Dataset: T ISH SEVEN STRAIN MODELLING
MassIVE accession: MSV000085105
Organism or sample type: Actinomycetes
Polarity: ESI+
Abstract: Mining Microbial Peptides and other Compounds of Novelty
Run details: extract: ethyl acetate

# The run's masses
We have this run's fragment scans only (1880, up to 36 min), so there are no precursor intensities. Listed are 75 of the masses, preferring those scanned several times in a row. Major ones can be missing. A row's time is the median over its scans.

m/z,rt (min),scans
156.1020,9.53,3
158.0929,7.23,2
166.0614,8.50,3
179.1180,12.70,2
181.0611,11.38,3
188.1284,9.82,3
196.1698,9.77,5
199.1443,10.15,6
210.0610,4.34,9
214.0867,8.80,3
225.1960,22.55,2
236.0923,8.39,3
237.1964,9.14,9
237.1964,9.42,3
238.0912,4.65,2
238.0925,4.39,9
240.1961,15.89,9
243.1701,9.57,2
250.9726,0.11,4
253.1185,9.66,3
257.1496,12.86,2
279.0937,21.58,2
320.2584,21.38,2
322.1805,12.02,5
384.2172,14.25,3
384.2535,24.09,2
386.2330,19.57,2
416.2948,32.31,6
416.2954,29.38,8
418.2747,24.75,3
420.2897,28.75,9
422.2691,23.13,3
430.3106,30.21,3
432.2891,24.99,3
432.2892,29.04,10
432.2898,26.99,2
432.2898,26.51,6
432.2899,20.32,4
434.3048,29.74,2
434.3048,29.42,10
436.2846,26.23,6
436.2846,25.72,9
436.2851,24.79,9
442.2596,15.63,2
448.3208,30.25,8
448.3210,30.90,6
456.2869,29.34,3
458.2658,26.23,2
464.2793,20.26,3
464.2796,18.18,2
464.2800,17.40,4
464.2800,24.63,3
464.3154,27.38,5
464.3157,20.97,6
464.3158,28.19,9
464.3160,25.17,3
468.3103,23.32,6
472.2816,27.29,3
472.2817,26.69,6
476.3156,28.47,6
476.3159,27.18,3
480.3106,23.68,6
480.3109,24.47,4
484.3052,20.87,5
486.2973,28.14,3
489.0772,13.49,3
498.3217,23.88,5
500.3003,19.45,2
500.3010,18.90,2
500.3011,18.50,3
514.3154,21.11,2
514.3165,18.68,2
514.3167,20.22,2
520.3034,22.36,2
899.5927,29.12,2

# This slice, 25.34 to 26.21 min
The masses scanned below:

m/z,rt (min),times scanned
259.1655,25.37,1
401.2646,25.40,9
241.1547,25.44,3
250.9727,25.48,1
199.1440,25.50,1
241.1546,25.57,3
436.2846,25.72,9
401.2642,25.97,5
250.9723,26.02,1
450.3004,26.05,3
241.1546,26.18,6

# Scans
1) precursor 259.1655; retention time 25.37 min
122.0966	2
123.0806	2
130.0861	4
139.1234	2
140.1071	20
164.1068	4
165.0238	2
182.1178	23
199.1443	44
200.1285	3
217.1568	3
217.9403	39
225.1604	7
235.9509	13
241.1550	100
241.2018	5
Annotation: Ion C12H23N2O4+, likely [M+H]+ of C12H22N2O4; structure open.
Annotated peaks:
  m/z 130.0861 C6H12NO2+
  m/z 140.1071 C8H14NO+
  m/z 182.1178 C10H16NO2+
  m/z 199.1443 C10H19N2O2+
  m/z 241.1550 C12H21N2O3+

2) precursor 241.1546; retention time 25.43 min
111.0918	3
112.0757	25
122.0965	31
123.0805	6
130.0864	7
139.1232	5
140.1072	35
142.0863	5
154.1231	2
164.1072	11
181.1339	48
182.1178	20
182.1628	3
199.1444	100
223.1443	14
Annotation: Composition C12H21N2O3+; not identified further.
Annotated peaks:
  m/z 112.0757 C6H10NO+
  m/z 122.0965 C8H12N+
  m/z 123.0805 C8H11O+
  m/z 130.0864 C6H12NO2+
  m/z 139.1232 C8H15N2+
  m/z 140.1072 C8H14NO+
  m/z 142.0863 C7H12NO2+
  m/z 164.1072 C10H14NO+
  m/z 181.1339 C10H17N2O+
  m/z 182.1178 C10H16NO2+
  m/z 199.1444 C10H19N2O2+
  m/z 223.1443 C12H19N2O2+

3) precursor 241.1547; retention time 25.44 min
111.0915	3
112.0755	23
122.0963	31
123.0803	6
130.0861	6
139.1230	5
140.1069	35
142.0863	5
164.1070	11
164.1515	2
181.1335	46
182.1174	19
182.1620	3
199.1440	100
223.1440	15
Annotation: Composition C12H21N2O3+; not identified further.
Annotated peaks:
  m/z 112.0755 C6H10NO+
  m/z 122.0963 C8H12N+
  m/z 123.0803 C8H11O+
  m/z 130.0861 C6H12NO2+
  m/z 139.1230 C8H15N2+
  m/z 140.1069 C8H14NO+
  m/z 142.0863 C7H12NO2+
  m/z 164.1070 C10H14NO+
  m/z 181.1335 C10H17N2O+
  m/z 182.1174 C10H16NO2+
  m/z 199.1440 C10H19N2O2+
  m/z 223.1440 C12H19N2O2+

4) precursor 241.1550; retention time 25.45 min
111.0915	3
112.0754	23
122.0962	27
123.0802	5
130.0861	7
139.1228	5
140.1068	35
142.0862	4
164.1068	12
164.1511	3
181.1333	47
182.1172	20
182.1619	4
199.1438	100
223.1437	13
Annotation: Composition C12H21N2O3+; not identified further.
Annotated peaks:
  m/z 112.0754 C6H10NO+
  m/z 122.0962 C8H12N+
  m/z 123.0802 C8H11O+
  m/z 130.0861 C6H12NO2+
  m/z 139.1228 C8H15N2+
  m/z 140.1068 C8H14NO+
  m/z 142.0862 C7H12NO2+
  m/z 164.1068 C10H14NO+
  m/z 181.1333 C10H17N2O+
  m/z 182.1172 C10H16NO2+
  m/z 199.1438 C10H19N2O2+
  m/z 223.1437 C12H19N2O2+

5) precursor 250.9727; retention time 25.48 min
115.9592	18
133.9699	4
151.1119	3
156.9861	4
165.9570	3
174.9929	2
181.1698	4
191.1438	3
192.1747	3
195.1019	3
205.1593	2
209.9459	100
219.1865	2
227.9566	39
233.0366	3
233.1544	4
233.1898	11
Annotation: Reads as inorganic or metal-containing ion.

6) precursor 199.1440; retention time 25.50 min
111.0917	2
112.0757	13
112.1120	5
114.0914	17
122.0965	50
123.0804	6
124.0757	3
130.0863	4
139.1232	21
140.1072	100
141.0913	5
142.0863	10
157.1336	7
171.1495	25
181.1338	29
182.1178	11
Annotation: Composition C10H19N2O2+; not identified further.
Annotated peaks:
  m/z 112.0757 C6H10NO+
  m/z 112.1120 C7H14N+
  m/z 114.0914 C6H12NO+
  m/z 122.0965 C8H12N+
  m/z 123.0804 C8H11O+
  m/z 139.1232 C8H15N2+
  m/z 140.1072 C8H14NO+
  m/z 141.0913 C8H13O2+
  m/z 142.0863 C7H12NO2+
  m/z 157.1336 C8H17N2O+
  m/z 171.1495 C9H19N2O+
  m/z 181.1338 C10H17N2O+
  m/z 182.1178 C10H16NO2+

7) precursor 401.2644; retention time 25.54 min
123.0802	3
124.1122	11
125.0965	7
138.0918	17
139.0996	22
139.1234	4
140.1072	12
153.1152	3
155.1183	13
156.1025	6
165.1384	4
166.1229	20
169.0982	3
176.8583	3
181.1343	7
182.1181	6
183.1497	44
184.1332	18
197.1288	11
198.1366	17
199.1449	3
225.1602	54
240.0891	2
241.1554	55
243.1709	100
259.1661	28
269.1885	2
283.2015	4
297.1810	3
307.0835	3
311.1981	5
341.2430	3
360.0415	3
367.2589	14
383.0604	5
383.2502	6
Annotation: Ion C20H37N2O6+, likely [M+H]+ of C20H36N2O6; structure open.
Annotated peaks:
  m/z 124.1122 C8H14N+
  m/z 125.0965 C8H13O+
  m/z 138.0918 C8H12NO+
  m/z 139.1234 C8H15N2+
  m/z 140.1072 C8H14NO+
  m/z 155.1183 C8H15N2O+
  m/z 156.1025 C8H14NO2+
  m/z 165.1384 C10H17N2+
  m/z 166.1229 C10H16NO+
  m/z 181.1343 C10H17N2O+
  m/z 182.1181 C10H16NO2+
  m/z 183.1497 C10H19N2O+
  m/z 184.1332 C10H18NO2+
  m/z 197.1288 C10H17N2O2+
  m/z 225.1602 C12H21N2O2+
  m/z 241.1554 C12H21N2O3+
  m/z 243.1709 C12H23N2O3+
  m/z 259.1661 C12H23N2O4+
  m/z 311.1981 C16H27N2O4+
  m/z 383.2502 C20H35N2O5+

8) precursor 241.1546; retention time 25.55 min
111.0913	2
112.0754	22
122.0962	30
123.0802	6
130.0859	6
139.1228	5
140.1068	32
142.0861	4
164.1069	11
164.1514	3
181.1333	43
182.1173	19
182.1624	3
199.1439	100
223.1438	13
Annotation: Composition C12H21N2O3+; not identified further.
Annotated peaks:
  m/z 112.0754 C6H10NO+
  m/z 122.0962 C8H12N+
  m/z 123.0802 C8H11O+
  m/z 130.0859 C6H12NO2+
  m/z 139.1228 C8H15N2+
  m/z 140.1068 C8H14NO+
  m/z 142.0861 C7H12NO2+
  m/z 164.1069 C10H14NO+
  m/z 181.1333 C10H17N2O+
  m/z 182.1173 C10H16NO2+
  m/z 199.1439 C10H19N2O2+
  m/z 223.1438 C12H19N2O2+

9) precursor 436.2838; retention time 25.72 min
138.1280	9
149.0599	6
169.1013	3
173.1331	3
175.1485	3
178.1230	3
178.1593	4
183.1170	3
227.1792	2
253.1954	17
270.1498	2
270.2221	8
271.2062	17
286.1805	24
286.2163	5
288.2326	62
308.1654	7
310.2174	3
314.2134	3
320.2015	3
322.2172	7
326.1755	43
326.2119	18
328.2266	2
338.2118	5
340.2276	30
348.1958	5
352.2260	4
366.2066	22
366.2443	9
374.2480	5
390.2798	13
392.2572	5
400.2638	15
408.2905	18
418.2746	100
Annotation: Composition C28H38NO3+; not identified further.
Annotated peaks:
  m/z 138.1280 C9H16N+
  m/z 149.0599 C9H9O2+
  m/z 178.1593 C12H20N+
  m/z 253.1954 C19H25+
  m/z 270.2221 C19H28N+
  m/z 271.2062 C19H27O+
  m/z 286.1805 C18H24NO2+
  m/z 286.2163 C19H28NO+
  m/z 288.2326 C19H30NO+
  m/z 308.1654 C20H22NO2+
  m/z 322.2172 C22H28NO+
  m/z 326.1755 C20H24NO3+
  m/z 326.2119 C21H28NO2+
  m/z 338.2118 C22H28NO2+
  m/z 340.2276 C22H30NO2+
  m/z 348.1958 C23H26NO2+
  m/z 366.2066 C23H28NO3+
  m/z 366.2443 C24H32NO2+
  m/z 374.2480 C26H32NO+
  m/z 390.2798 C27H36NO+
  m/z 392.2572 C26H34NO2+
  m/z 400.2638 C28H34NO+
  m/z 408.2905 C27H38NO2+
  m/z 418.2746 C28H36NO2+

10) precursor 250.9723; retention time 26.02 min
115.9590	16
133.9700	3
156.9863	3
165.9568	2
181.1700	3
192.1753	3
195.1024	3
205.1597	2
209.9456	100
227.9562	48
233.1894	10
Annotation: Reads as inorganic or metal-containing ion.

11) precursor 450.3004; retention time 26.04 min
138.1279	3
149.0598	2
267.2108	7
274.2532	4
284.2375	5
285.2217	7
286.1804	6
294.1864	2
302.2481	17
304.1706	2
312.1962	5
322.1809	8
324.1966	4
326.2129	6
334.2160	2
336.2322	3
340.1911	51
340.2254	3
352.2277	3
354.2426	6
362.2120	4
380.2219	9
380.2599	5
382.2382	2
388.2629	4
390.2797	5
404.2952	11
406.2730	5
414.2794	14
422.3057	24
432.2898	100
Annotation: Composition C29H40NO3+; not identified further.
Annotated peaks:
  m/z 267.2108 C20H27+
  m/z 274.2532 C19H32N+
  m/z 284.2375 C20H30N+
  m/z 285.2217 C20H29O+
  m/z 286.1804 C18H24NO2+
  m/z 302.2481 C20H32NO+
  m/z 312.1962 C20H26NO2+
  m/z 322.1809 C21H24NO2+
  m/z 324.1966 C21H26NO2+
  m/z 326.2129 C21H28NO2+
  m/z 340.1911 C21H26NO3+
  m/z 354.2426 C23H32NO2+
  m/z 380.2219 C24H30NO3+
  m/z 380.2599 C25H34NO2+
  m/z 388.2629 C27H34NO+
  m/z 390.2797 C27H36NO+
  m/z 404.2952 C28H38NO+
  m/z 406.2730 C27H36NO2+
  m/z 414.2794 C29H36NO+
  m/z 422.3057 C28H40NO2+
  m/z 432.2898 C29H38NO2+

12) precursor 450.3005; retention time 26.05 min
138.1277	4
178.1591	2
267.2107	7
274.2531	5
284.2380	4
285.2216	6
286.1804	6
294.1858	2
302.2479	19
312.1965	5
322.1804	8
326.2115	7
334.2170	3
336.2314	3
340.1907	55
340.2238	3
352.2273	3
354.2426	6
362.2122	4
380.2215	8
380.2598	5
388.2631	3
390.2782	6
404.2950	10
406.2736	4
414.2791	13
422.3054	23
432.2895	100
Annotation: Composition C29H40NO3+; not identified further.
Annotated peaks:
  m/z 267.2107 C20H27+
  m/z 274.2531 C19H32N+
  m/z 285.2216 C20H29O+
  m/z 286.1804 C18H24NO2+
  m/z 302.2479 C20H32NO+
  m/z 312.1965 C20H26NO2+
  m/z 322.1804 C21H24NO2+
  m/z 326.2115 C21H28NO2+
  m/z 340.1907 C21H26NO3+
  m/z 354.2426 C23H32NO2+
  m/z 380.2215 C24H30NO3+
  m/z 380.2598 C25H34NO2+
  m/z 390.2782 C27H36NO+
  m/z 404.2950 C28H38NO+
  m/z 414.2791 C29H36NO+
  m/z 422.3054 C28H40NO2+
  m/z 432.2895 C29H38NO2+

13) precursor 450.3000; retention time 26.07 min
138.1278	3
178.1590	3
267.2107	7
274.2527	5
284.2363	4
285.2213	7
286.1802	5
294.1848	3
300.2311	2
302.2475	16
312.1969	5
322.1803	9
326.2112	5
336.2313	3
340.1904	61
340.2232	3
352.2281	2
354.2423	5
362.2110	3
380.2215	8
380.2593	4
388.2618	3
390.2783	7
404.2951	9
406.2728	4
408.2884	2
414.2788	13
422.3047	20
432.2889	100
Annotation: Composition C29H40NO3+; not identified further.
Annotated peaks:
  m/z 267.2107 C20H27+
  m/z 274.2527 C19H32N+
  m/z 284.2363 C20H30N+
  m/z 285.2213 C20H29O+
  m/z 286.1802 C18H24NO2+
  m/z 302.2475 C20H32NO+
  m/z 312.1969 C20H26NO2+
  m/z 322.1803 C21H24NO2+
  m/z 326.2112 C21H28NO2+
  m/z 340.1904 C21H26NO3+
  m/z 354.2423 C23H32NO2+
  m/z 380.2215 C24H30NO3+
  m/z 380.2593 C25H34NO2+
  m/z 390.2783 C27H36NO+
  m/z 404.2951 C28H38NO+
  m/z 406.2728 C27H36NO2+
  m/z 414.2788 C29H36NO+
  m/z 422.3047 C28H40NO2+
  m/z 432.2889 C29H38NO2+

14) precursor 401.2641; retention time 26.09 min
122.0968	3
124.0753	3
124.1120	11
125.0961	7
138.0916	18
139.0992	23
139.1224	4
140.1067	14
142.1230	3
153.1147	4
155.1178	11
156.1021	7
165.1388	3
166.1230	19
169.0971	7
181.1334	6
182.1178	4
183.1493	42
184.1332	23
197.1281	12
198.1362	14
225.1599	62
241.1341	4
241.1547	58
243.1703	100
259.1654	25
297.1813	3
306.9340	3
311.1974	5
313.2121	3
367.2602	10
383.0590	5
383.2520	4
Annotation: Ion C20H37N2O6+, likely [M+H]+ of C20H36N2O6; structure open.
Annotated peaks:
  m/z 124.1120 C8H14N+
  m/z 125.0961 C8H13O+
  m/z 138.0916 C8H12NO+
  m/z 139.1224 C8H15N2+
  m/z 140.1067 C8H14NO+
  m/z 155.1178 C8H15N2O+
  m/z 156.1021 C8H14NO2+
  m/z 166.1230 C10H16NO+
  m/z 169.0971 C8H13N2O2+
  m/z 181.1334 C10H17N2O+
  m/z 182.1178 C10H16NO2+
  m/z 183.1493 C10H19N2O+
  m/z 184.1332 C10H18NO2+
  m/z 197.1281 C10H17N2O2+
  m/z 225.1599 C12H21N2O2+
  m/z 241.1547 C12H21N2O3+
  m/z 243.1703 C12H23N2O3+
  m/z 259.1654 C12H23N2O4+
  m/z 311.1974 C16H27N2O4+

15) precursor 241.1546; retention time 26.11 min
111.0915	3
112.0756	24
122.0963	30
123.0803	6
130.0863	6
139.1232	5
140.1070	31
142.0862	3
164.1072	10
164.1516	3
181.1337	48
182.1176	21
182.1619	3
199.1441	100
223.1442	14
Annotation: Composition C12H21N2O3+; not identified further.
Annotated peaks:
  m/z 112.0756 C6H10NO+
  m/z 122.0963 C8H12N+
  m/z 123.0803 C8H11O+
  m/z 130.0863 C6H12NO2+
  m/z 139.1232 C8H15N2+
  m/z 140.1070 C8H14NO+
  m/z 164.1072 C10H14NO+
  m/z 181.1337 C10H17N2O+
  m/z 182.1176 C10H16NO2+
  m/z 199.1441 C10H19N2O2+
  m/z 223.1442 C12H19N2O2+

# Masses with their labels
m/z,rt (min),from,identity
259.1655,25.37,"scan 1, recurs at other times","probably C12H22N2O4 [M+H]+ (perhaps background, or a peak's tail)"
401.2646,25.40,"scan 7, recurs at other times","probably C20H36N2O6 [M+H]+ (perhaps background, or a peak's tail)"
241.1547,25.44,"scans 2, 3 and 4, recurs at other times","C12H21N2O3+ (perhaps background, or a peak's tail)"
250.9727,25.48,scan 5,probably an inorganic or metal-containing ion
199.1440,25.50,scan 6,C10H19N2O2+
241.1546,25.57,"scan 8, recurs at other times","C12H21N2O3+ (perhaps background, or a peak's tail)"
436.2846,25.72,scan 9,C28H38NO3+
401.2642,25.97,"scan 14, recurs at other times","probably C20H36N2O6 [M+H]+ (perhaps background, or a peak's tail)"
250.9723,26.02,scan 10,probably an inorganic or metal-containing ion
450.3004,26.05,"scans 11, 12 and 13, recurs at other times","C29H40NO3+ (perhaps background, or a peak's tail)"
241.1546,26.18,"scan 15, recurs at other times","C12H21N2O3+ (perhaps background, or a peak's tail)"